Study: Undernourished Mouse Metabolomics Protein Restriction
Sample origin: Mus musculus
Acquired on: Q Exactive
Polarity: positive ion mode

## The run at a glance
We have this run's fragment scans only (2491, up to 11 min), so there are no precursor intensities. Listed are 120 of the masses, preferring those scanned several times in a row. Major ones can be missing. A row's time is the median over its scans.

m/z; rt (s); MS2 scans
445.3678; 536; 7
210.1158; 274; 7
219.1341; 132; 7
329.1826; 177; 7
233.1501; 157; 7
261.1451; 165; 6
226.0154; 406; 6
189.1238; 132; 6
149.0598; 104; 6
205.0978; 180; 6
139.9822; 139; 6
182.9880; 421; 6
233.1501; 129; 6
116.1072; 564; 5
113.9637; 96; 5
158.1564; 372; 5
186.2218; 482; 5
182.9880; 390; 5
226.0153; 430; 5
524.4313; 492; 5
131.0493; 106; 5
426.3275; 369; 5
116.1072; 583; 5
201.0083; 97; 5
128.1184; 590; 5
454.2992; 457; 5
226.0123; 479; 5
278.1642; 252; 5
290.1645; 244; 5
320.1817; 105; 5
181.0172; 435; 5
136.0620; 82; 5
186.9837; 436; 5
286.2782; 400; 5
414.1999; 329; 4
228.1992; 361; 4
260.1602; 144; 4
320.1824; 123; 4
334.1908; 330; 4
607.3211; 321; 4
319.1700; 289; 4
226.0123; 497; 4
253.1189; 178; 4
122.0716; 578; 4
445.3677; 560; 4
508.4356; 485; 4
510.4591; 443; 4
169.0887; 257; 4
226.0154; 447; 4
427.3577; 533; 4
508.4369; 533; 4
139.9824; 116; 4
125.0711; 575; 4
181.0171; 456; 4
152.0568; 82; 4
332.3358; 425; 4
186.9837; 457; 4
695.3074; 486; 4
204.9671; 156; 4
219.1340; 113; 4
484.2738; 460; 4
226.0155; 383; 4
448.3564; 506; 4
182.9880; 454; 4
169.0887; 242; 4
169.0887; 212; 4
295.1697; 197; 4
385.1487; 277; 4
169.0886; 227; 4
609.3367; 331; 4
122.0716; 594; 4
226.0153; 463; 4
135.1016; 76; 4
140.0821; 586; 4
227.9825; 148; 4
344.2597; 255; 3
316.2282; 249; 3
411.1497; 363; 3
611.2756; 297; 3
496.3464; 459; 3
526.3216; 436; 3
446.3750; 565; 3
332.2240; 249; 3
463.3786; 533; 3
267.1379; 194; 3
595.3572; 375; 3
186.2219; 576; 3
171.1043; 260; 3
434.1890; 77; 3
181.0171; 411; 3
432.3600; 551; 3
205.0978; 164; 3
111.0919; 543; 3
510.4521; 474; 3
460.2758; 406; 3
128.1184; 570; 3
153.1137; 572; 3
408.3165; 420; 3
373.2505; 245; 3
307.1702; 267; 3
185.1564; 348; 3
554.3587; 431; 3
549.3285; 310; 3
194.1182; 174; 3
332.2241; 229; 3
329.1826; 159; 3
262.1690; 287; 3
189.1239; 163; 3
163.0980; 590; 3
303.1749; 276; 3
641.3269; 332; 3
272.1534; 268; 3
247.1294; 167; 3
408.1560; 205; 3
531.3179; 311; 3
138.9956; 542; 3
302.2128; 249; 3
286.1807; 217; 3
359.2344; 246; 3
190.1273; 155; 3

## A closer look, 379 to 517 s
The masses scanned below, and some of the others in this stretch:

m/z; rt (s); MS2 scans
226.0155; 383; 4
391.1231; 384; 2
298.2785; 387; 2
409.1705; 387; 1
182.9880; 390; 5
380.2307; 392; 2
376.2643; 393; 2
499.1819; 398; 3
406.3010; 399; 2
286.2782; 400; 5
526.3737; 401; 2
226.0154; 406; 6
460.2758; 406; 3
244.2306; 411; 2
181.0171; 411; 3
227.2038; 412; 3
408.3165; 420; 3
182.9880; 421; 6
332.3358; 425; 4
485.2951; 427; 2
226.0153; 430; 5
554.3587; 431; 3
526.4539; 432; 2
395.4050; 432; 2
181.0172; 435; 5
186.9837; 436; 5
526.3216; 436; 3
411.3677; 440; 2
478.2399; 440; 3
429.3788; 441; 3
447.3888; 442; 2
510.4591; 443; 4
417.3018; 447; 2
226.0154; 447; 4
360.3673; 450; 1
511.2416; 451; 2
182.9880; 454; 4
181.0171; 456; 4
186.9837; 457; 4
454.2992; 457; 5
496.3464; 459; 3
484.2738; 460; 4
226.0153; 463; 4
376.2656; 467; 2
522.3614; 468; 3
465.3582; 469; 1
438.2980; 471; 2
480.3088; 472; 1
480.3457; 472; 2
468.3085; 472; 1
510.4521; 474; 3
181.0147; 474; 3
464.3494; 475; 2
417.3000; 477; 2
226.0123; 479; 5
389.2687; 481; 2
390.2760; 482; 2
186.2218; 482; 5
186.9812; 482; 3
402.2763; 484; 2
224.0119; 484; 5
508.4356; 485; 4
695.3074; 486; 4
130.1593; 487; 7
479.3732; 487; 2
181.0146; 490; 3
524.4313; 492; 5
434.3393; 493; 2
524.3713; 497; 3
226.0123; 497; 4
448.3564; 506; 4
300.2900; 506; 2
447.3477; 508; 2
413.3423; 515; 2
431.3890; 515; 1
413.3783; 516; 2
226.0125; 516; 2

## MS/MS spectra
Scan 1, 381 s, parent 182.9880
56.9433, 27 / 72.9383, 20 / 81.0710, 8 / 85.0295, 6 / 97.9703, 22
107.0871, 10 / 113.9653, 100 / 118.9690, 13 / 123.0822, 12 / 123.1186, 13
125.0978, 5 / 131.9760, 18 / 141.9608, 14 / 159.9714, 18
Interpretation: Reads as inorganic or metal-containing ion.

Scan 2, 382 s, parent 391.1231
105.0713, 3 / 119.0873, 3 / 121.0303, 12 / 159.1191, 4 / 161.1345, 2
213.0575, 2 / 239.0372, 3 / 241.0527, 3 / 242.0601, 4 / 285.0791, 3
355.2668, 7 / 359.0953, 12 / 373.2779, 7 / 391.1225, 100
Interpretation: Precursor loses CH4O to 359.0953.

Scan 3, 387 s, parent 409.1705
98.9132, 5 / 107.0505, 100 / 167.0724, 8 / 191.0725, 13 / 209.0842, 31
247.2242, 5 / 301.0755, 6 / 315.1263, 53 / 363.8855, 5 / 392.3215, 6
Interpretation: Tentative formulas, best first: C22H25N4O2S+, score 0.14.

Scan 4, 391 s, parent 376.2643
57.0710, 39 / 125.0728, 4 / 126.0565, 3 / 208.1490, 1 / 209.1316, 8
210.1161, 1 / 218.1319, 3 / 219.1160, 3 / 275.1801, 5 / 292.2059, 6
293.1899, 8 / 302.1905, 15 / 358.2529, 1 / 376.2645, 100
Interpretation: Precursor ion composition C26H34NO+; no structure assigned.
Peak formulas, by exact mass:
  57.0710: C4H9+
  209.1316: C16H17+
  219.1160: C17H15+
  275.1801: C21H23+
  292.2059: C21H26N+ loss of C5H8O
  293.1899: C21H25O+ loss of C5H9N
  302.1905: C22H24N+ loss of C4H10O
  376.2645: C26H34NO+ precursor

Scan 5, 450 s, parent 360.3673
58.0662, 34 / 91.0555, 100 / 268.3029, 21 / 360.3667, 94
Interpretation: Low-mass fragments fit 91.0555 C7H7+, 58.0662 C3H8N+.

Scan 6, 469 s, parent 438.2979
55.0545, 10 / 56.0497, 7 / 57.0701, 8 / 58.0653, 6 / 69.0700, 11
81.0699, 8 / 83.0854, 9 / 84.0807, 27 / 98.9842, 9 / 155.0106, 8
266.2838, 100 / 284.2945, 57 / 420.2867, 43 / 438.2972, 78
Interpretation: [M+H]+ of C21H44NO6P. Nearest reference: LPE O-16:1; the fit is partial. Compound class: ether lysophosphatidylethanolamine.
Peak formulas, by exact mass:
  81.0699: C6H9+
  83.0854: C6H11+
  84.0807: C5H10N+
  98.9842: H4O4P+
  155.0106: C3H8O5P+
  266.2838: C18H36N+
  284.2945: C18H38NO+
  420.2867: C21H43NO5P+ loss of H2O
  438.2972: C21H45NO6P+ precursor

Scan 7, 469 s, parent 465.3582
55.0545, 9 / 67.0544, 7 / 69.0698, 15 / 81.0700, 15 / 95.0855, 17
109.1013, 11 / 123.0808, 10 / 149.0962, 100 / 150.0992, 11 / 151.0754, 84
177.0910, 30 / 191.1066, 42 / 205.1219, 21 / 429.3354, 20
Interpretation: Ion C28H49O5+, likely [M+H]+ of C28H48O5; structure open. Likely class: Prenol lipids.
Peak formulas, by exact mass:
  55.0545: C4H7+
  67.0544: C5H7+
  69.0698: C5H9+
  81.0700: C6H9+
  95.0855: C7H11+
  109.1013: C8H13+
  123.0808: C8H11O+
  149.0962: C10H13O+
  151.0754: C9H11O2+
  177.0910: C11H13O2+
  191.1066: C12H15O2+
  205.1219: C13H17O2+
  429.3354: C28H45O3+ loss of 2 H2O
Structure candidates for C28H48O5 [M+H]+, most likely first:
  Cc1c(O)cc2c(c1C)OC(C)(CCCC(C)CCCC(C)(O)CCC(O)C(C)(C)O)CC2 (in silico) (0.13)
  Cc1cc(O)c(C)c(CCC(C)(O)CCCC(C)CCCC(C)CCCC(C)C(=O)O)c1O (in silico) (0.03)
  not listed (0.84)

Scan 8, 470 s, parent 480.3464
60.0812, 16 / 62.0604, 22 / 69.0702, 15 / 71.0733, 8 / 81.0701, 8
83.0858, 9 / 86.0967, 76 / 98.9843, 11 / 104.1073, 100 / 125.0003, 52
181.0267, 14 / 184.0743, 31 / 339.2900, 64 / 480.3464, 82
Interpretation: Level 3: C24H50NO6P | [M+H]+ | LPC O-16:1 or isomer. Compound class: ether lysophosphatidylcholine.
Peak formulas, by exact mass:
  60.0812: C3H10N+
  69.0702: C5H9+
  81.0701: C6H9+
  83.0858: C6H11+
  86.0967: C5H12N+
  98.9843: H4O4P+
  104.1073: C5H14NO+
  125.0003: C2H6O4P+
  181.0267: C5H10O5P+
  184.0743: C5H15NO4P+
  339.2900: C21H39O3+
  480.3464: C24H51NO6P+ precursor

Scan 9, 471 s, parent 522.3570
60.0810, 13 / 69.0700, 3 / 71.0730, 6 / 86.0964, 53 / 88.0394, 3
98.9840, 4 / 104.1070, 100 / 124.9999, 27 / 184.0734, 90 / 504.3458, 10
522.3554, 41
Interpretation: [M+H]+ of LPC 18:1, C26H52NO7P (rule-based lipid annotation).
Peak formulas, by exact mass:
  60.0810: C3H10N+
  86.0964: C5H12N+
  98.9840: H4O4P+
  104.1070: C5H14NO+
  124.9999: C2H6O4P+
  184.0734: C5H15NO4P+
  504.3458: C26H51NO6P+ loss of H2O
  522.3554: C26H53NO7P+ precursor

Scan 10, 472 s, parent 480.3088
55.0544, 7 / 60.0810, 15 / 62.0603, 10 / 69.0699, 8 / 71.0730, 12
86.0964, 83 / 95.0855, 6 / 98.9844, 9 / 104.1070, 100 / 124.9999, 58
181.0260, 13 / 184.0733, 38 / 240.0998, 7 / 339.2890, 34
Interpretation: Composition C23H47NO7P+; not identified further. Likely class: Glycerophospholipids.
Peak formulas, by exact mass:
  55.0544: C4H7+
  60.0810: C3H10N+
  62.0603: C2H8NO+
  69.0699: C5H9+
  86.0964: C5H12N+
  95.0855: C7H11+
  98.9844: H4O4P+
  104.1070: C5H14NO+
  124.9999: C2H6O4P+
  181.0260: C5H10O5P+
  184.0733: C5H15NO4P+
  240.0998: C8H19NO5P+
  339.2890: C21H39O3+

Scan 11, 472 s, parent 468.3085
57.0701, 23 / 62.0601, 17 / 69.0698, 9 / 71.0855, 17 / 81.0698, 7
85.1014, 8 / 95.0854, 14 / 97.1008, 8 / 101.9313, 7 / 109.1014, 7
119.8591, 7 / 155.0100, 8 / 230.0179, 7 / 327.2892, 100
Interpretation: lysophosphatidylethanolamine; LPE 17:0; C22H46NO7P; [M+H]+.
Peak formulas, by exact mass:
  57.0701: C4H9+
  62.0601: C2H8NO+
  69.0698: C5H9+
  71.0855: C5H11+
  81.0698: C6H9+
  85.1014: C6H13+
  95.0854: C7H11+
  97.1008: C7H13+
  109.1014: C8H13+
  155.0100: C3H8O5P+
  327.2892: C20H39O3+

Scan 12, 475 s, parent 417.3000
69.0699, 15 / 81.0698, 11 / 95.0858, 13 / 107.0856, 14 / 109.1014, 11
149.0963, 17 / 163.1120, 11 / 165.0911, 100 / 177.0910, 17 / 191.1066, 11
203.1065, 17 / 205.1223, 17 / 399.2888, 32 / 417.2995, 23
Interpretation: Composition C26H41O4+; not identified further. Likely class: Prenol lipids.
Peak formulas, by exact mass:
  69.0699: C5H9+
  81.0698: C6H9+
  95.0858: C7H11+
  107.0856: C8H11+
  109.1014: C8H13+
  149.0963: C10H13O+
  163.1120: C11H15O+
  165.0911: C10H13O2+
  177.0910: C11H13O2+
  191.1066: C12H15O2+
  203.1065: C13H15O2+
  205.1223: C13H17O2+
  399.2888: C26H39O3+ loss of H2O
  417.2995: C26H41O4+ precursor

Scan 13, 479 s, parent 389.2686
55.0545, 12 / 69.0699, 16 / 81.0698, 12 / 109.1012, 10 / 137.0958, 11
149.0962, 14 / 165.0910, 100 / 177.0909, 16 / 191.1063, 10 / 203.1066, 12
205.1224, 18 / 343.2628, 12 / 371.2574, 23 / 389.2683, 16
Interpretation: Composition C24H37O4+; not identified further. Likely class: Prenol lipids.
Peak formulas, by exact mass:
  55.0545: C4H7+
  69.0699: C5H9+
  81.0698: C6H9+
  109.1012: C8H13+
  137.0958: C9H13O+
  149.0962: C10H13O+
  165.0910: C10H13O2+
  177.0909: C11H13O2+
  191.1063: C12H15O2+
  203.1066: C13H15O2+
  205.1224: C13H17O2+
  343.2628: C23H35O2+ loss of CH2O2
  371.2574: C24H35O3+ loss of H2O
  389.2683: C24H37O4+ precursor

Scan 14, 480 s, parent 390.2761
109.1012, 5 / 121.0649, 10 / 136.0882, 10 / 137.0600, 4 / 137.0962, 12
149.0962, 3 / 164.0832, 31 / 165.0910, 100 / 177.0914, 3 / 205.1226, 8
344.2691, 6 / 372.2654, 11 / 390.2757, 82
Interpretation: Formula C22H35N3O3 ([M+H]+), rings plus double bonds: 7. No structure assigned.
Peak formulas, by exact mass:
  109.1012: C8H13+
  121.0649: C8H9O+
  136.0882: C9H12O+•
  137.0962: C9H13O+
  165.0910: C10H13O2+
  205.1226: C13H17O2+
  344.2691: C21H34N3O+ loss of CH2O2
  372.2654: C22H34N3O2+ loss of H2O
  390.2757: C22H36N3O3+ precursor

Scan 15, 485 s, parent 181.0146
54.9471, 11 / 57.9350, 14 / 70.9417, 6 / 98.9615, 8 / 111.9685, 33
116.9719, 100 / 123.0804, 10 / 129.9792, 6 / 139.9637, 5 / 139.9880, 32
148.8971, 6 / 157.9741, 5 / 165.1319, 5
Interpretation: Reads as inorganic or metal-containing ion.

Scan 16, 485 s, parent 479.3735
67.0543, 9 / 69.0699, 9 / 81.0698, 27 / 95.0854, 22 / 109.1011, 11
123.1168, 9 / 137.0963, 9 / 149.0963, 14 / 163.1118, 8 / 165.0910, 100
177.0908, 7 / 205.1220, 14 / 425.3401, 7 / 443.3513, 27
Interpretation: Tentatively Cc1c(C)c2c(c(C)c1O)CCC(C)(CCCC(C)CCCC(C)(O)CCC(O)C(C)(C)O)O2 or a related isomer (C29H50O5, [M+H]+). Likely class: Prenol lipids.
Peak formulas, by exact mass:
  67.0543: C5H7+
  69.0699: C5H9+
  81.0698: C6H9+
  95.0854: C7H11+
  109.1011: C8H13+
  123.1168: C9H15+
  137.0963: C9H13O+
  149.0963: C10H13O+
  163.1118: C11H15O+
  165.0910: C10H13O2+
  177.0908: C11H13O2+
  205.1220: C13H17O2+
  425.3401: C29H45O2+ loss of 3 H2O
  443.3513: C29H47O3+ loss of 2 H2O
Structure candidates for C29H50O5 [M+H]+, most likely first:
  Cc1c(C)c2c(c(C)c1O)CCC(C)(CCCC(C)CCCC(C)(O)CCC(O)C(C)(C)O)O2 (0.12)
  CCC(O)C(O)CCC(C)(O)CCCC(C)CCCC1(C)CCc2c(C)c(O)c(C)c(C)c2O1 (0.06)
  Cc1c(C)c2c(c(C)c1O)CCC(C)(CCCC(CO)CCCC(CO)CCCC(C)CO)O2 (0.04)
  not listed (0.78)

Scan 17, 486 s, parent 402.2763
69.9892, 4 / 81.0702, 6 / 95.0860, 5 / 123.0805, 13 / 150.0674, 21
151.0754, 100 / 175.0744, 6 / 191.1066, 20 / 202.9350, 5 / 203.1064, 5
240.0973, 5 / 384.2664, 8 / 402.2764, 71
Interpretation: Tentative formulas, best first: C23H36N3O3+, score 0.59; C21H41NO4P+, score 0.39. If right, neutral C23H35N3O3, [M+H]+. If C23H36N3O3+: assigned ions: 384.2664 C23H34N3O2+, 203.1064 C13H15O2+, 191.1066 C12H15O2+, 151.0754 C9H11O2+, 123.0805 C8H11O+, 95.0860 C7H11+, 81.0702 C6H9+.

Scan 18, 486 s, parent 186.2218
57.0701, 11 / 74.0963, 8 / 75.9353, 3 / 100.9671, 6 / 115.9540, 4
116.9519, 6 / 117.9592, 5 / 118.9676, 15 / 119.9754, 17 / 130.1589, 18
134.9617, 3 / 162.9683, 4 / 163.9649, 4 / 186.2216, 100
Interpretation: Composition C12H28N+; not identified further.

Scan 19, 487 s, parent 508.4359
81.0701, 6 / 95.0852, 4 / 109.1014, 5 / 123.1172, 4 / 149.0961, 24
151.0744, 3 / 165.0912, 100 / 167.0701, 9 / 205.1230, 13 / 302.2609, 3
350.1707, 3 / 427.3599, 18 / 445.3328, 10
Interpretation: Ion C31H58NO4+, likely [M+NH4]+ of C31H54O4; structure open. Likely class: Prenol lipids.
Peak formulas, by exact mass:
  81.0701: C6H9+
  95.0852: C7H11+
  109.1014: C8H13+
  149.0961: C10H13O+
  165.0912: C10H13O2+
  167.0701: C9H11O3+
  205.1230: C13H17O2+
  427.3599: C29H47O2+

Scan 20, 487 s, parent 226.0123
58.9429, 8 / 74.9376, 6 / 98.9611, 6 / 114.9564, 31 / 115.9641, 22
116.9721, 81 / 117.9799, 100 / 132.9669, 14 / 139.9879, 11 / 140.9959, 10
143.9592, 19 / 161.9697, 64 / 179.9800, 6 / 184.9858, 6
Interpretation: Reads as inorganic or metal-containing ion.

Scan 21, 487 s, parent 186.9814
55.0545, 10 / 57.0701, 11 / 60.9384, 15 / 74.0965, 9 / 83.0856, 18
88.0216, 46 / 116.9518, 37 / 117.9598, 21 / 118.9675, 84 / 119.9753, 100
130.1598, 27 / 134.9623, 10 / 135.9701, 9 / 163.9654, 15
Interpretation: Reads as inorganic or metal-containing ion.

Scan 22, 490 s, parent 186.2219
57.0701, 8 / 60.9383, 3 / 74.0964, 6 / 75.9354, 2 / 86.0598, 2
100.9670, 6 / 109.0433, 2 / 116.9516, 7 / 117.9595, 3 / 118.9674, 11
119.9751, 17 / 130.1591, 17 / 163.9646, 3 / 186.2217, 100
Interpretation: Composition C12H28N+; not identified further.

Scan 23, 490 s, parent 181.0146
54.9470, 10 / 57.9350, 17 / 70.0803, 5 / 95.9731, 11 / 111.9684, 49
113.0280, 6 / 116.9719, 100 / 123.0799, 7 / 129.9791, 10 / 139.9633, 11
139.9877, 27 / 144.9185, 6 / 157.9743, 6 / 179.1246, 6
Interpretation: Reads as inorganic or metal-containing ion.

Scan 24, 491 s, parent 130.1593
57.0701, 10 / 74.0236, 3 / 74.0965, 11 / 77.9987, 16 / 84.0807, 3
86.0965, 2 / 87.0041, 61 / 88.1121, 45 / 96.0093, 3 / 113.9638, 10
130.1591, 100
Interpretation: Composition C8H20N+; not identified further. May be an in-source fragment.

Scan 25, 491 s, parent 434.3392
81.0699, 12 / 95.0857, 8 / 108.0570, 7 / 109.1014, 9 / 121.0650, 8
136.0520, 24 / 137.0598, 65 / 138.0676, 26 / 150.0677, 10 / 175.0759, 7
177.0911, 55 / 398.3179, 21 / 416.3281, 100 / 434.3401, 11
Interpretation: Precursor loses H2O to 416.3281, 2 H2O to 398.3179. Tentative formulas, best first: C25H44N3O3+, score 0.85. If right, neutral C25H43N3O3, [M+H]+. If C25H44N3O3+: fragment formulas: 416.3281 C25H42N3O2+, 398.3179 C25H40N3O+, 177.0911 C11H13O2+, 175.0759 C11H11O2+, 137.0598 C8H9O2+, 121.0650 C8H9O+, 109.1014 C8H13+, 95.0857 C7H11+, 81.0699 C6H9+.

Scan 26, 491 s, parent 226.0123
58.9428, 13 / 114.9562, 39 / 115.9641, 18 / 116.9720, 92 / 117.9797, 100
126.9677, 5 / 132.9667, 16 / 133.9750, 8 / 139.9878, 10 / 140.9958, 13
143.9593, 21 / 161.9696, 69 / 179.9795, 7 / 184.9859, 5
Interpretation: Reads as inorganic or metal-containing ion.

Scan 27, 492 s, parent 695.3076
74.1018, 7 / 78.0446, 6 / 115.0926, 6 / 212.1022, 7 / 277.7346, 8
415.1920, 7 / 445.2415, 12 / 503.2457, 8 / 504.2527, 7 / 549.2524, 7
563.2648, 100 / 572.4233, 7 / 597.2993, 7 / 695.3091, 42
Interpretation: Ion formula probably C39H43N4O8+. A better scan would help confirm this.
Peak formulas, by exact mass:
  212.1022: C9H14N3O3+
  597.2993: C36H41N2O6+ loss of C3H2N2O2
  695.3091: C39H43N4O8+ precursor
Structure candidates for C39H42N4O8 [M+H]+, most likely first:
  C=Cc1c(C)c2cc3[nH]c(cc4nc(cc5nc(cc1[nH]2)C(C)=C5CCC(=O)OC1OC(CO)C(O)C1O)C(CCC(=O)O)=C4C)c(C)c3C=C (0.20)
  not listed (0.80)

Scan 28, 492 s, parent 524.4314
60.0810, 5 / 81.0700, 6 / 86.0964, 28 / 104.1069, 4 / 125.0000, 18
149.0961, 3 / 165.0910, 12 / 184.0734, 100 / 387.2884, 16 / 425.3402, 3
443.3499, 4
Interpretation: Low-mass fragments fit 86.0964 C5H12N+, 81.0700 C6H9+, 60.0810 C3H10N+.

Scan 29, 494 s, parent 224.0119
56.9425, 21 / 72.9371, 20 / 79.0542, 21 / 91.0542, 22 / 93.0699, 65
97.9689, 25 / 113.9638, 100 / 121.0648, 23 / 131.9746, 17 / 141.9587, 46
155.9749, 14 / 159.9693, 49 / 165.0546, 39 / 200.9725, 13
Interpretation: Reads as inorganic or metal-containing ion.

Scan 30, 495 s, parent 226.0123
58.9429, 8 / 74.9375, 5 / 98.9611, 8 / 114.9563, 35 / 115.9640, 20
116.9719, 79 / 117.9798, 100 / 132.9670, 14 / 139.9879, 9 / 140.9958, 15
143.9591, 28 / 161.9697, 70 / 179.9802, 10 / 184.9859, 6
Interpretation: Reads as inorganic or metal-containing ion.

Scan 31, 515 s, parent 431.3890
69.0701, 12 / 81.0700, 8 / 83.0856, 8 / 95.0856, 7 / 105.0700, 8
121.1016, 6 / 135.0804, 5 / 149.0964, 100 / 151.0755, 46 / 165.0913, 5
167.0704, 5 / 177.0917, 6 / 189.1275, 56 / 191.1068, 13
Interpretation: Composition C29H51O2+; not identified further. Likely class: Prenol lipids.
Peak formulas, by exact mass:
  69.0701: C5H9+
  81.0700: C6H9+
  83.0856: C6H11+
  95.0856: C7H11+
  105.0700: C8H9+
  121.1016: C9H13+
  135.0804: C9H11O+
  149.0964: C10H13O+
  151.0755: C9H11O2+
  165.0913: C10H13O2+
  177.0917: C11H13O2+
  189.1275: C13H17O+
  191.1068: C12H15O2+

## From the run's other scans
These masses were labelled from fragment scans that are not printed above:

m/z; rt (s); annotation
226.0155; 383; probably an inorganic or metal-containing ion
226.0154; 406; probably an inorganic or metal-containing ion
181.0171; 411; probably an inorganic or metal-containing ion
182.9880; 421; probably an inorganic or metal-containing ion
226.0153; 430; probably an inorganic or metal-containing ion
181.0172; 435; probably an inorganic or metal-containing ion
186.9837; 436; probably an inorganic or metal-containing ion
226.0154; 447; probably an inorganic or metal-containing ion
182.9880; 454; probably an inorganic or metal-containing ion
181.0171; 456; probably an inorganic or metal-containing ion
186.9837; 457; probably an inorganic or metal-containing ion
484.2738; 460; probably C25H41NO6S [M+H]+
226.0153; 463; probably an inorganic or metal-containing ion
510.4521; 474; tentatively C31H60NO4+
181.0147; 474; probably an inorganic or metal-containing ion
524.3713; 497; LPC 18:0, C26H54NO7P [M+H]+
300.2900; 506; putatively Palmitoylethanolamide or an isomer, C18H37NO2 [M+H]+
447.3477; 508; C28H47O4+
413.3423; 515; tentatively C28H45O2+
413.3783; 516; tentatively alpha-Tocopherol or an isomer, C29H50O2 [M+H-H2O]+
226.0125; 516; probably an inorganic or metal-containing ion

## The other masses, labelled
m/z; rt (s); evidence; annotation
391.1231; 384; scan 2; unlabelled
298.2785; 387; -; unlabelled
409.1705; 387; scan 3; unlabelled
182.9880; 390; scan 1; probably an inorganic or metal-containing ion
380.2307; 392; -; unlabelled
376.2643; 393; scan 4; C26H34NO+
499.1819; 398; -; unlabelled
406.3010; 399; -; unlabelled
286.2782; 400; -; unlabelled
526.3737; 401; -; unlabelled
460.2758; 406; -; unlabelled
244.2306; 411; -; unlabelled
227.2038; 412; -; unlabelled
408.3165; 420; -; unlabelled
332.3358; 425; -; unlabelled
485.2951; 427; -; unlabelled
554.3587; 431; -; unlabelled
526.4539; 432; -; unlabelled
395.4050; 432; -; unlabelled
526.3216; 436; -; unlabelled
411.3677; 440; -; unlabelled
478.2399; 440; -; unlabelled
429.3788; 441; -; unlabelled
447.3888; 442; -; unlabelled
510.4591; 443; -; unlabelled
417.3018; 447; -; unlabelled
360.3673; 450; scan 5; unlabelled
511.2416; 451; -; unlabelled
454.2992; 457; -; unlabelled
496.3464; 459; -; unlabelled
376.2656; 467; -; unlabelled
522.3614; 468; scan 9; LPC 18:1, C26H52NO7P [M+H]+
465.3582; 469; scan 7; probably C28H48O5 [M+H]+
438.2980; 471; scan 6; tentatively LPE O-16:1 or an isomer, C21H44NO6P [M+H]+
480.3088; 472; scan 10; C23H47NO7P+
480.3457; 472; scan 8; tentatively LPC O-16:1 or an isomer, C24H50NO6P [M+H]+
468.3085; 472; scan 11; LPE 17:0, C22H46NO7P [M+H]+
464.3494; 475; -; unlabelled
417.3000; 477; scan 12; C26H41O4+
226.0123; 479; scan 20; probably an inorganic or metal-containing ion
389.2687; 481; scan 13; C24H37O4+
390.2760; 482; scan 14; probably C22H35N3O3 [M+H]+
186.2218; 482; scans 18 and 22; probably C12H28N+
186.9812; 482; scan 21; probably an inorganic or metal-containing ion
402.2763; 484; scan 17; unlabelled
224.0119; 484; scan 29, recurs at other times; probably an inorganic or metal-containing ion (perhaps background, or a peak's tail)
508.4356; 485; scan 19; probably C31H54O4 [M+NH4]+
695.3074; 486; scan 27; tentatively C39H43N4O8+
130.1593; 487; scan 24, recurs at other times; probably C8H20N+ (perhaps background, or a peak's tail)
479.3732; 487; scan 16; tentatively Cc1c(C)c2c(c(C)c1O)CCC(C)(CCCC(C)CCCC(C)(O)CCC(O)C(C)(C)O)O2 or an isomer, C29H50O5 [M+H]+
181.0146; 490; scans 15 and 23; probably an inorganic or metal-containing ion
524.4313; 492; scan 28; unlabelled
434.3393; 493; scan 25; unlabelled
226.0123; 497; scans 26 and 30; probably an inorganic or metal-containing ion
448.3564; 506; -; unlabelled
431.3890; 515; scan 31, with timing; probably [M+H]+ of the molecule that gives 413.3783 (tentatively alpha-Tocopherol or an isomer)

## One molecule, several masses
- At 516 s, 2 masses probably come from one molecule, tentatively alpha-Tocopherol or an isomer (C29H50O2): 413.3783 [M+H-H2O]+ and 431.3890 [M+H]+.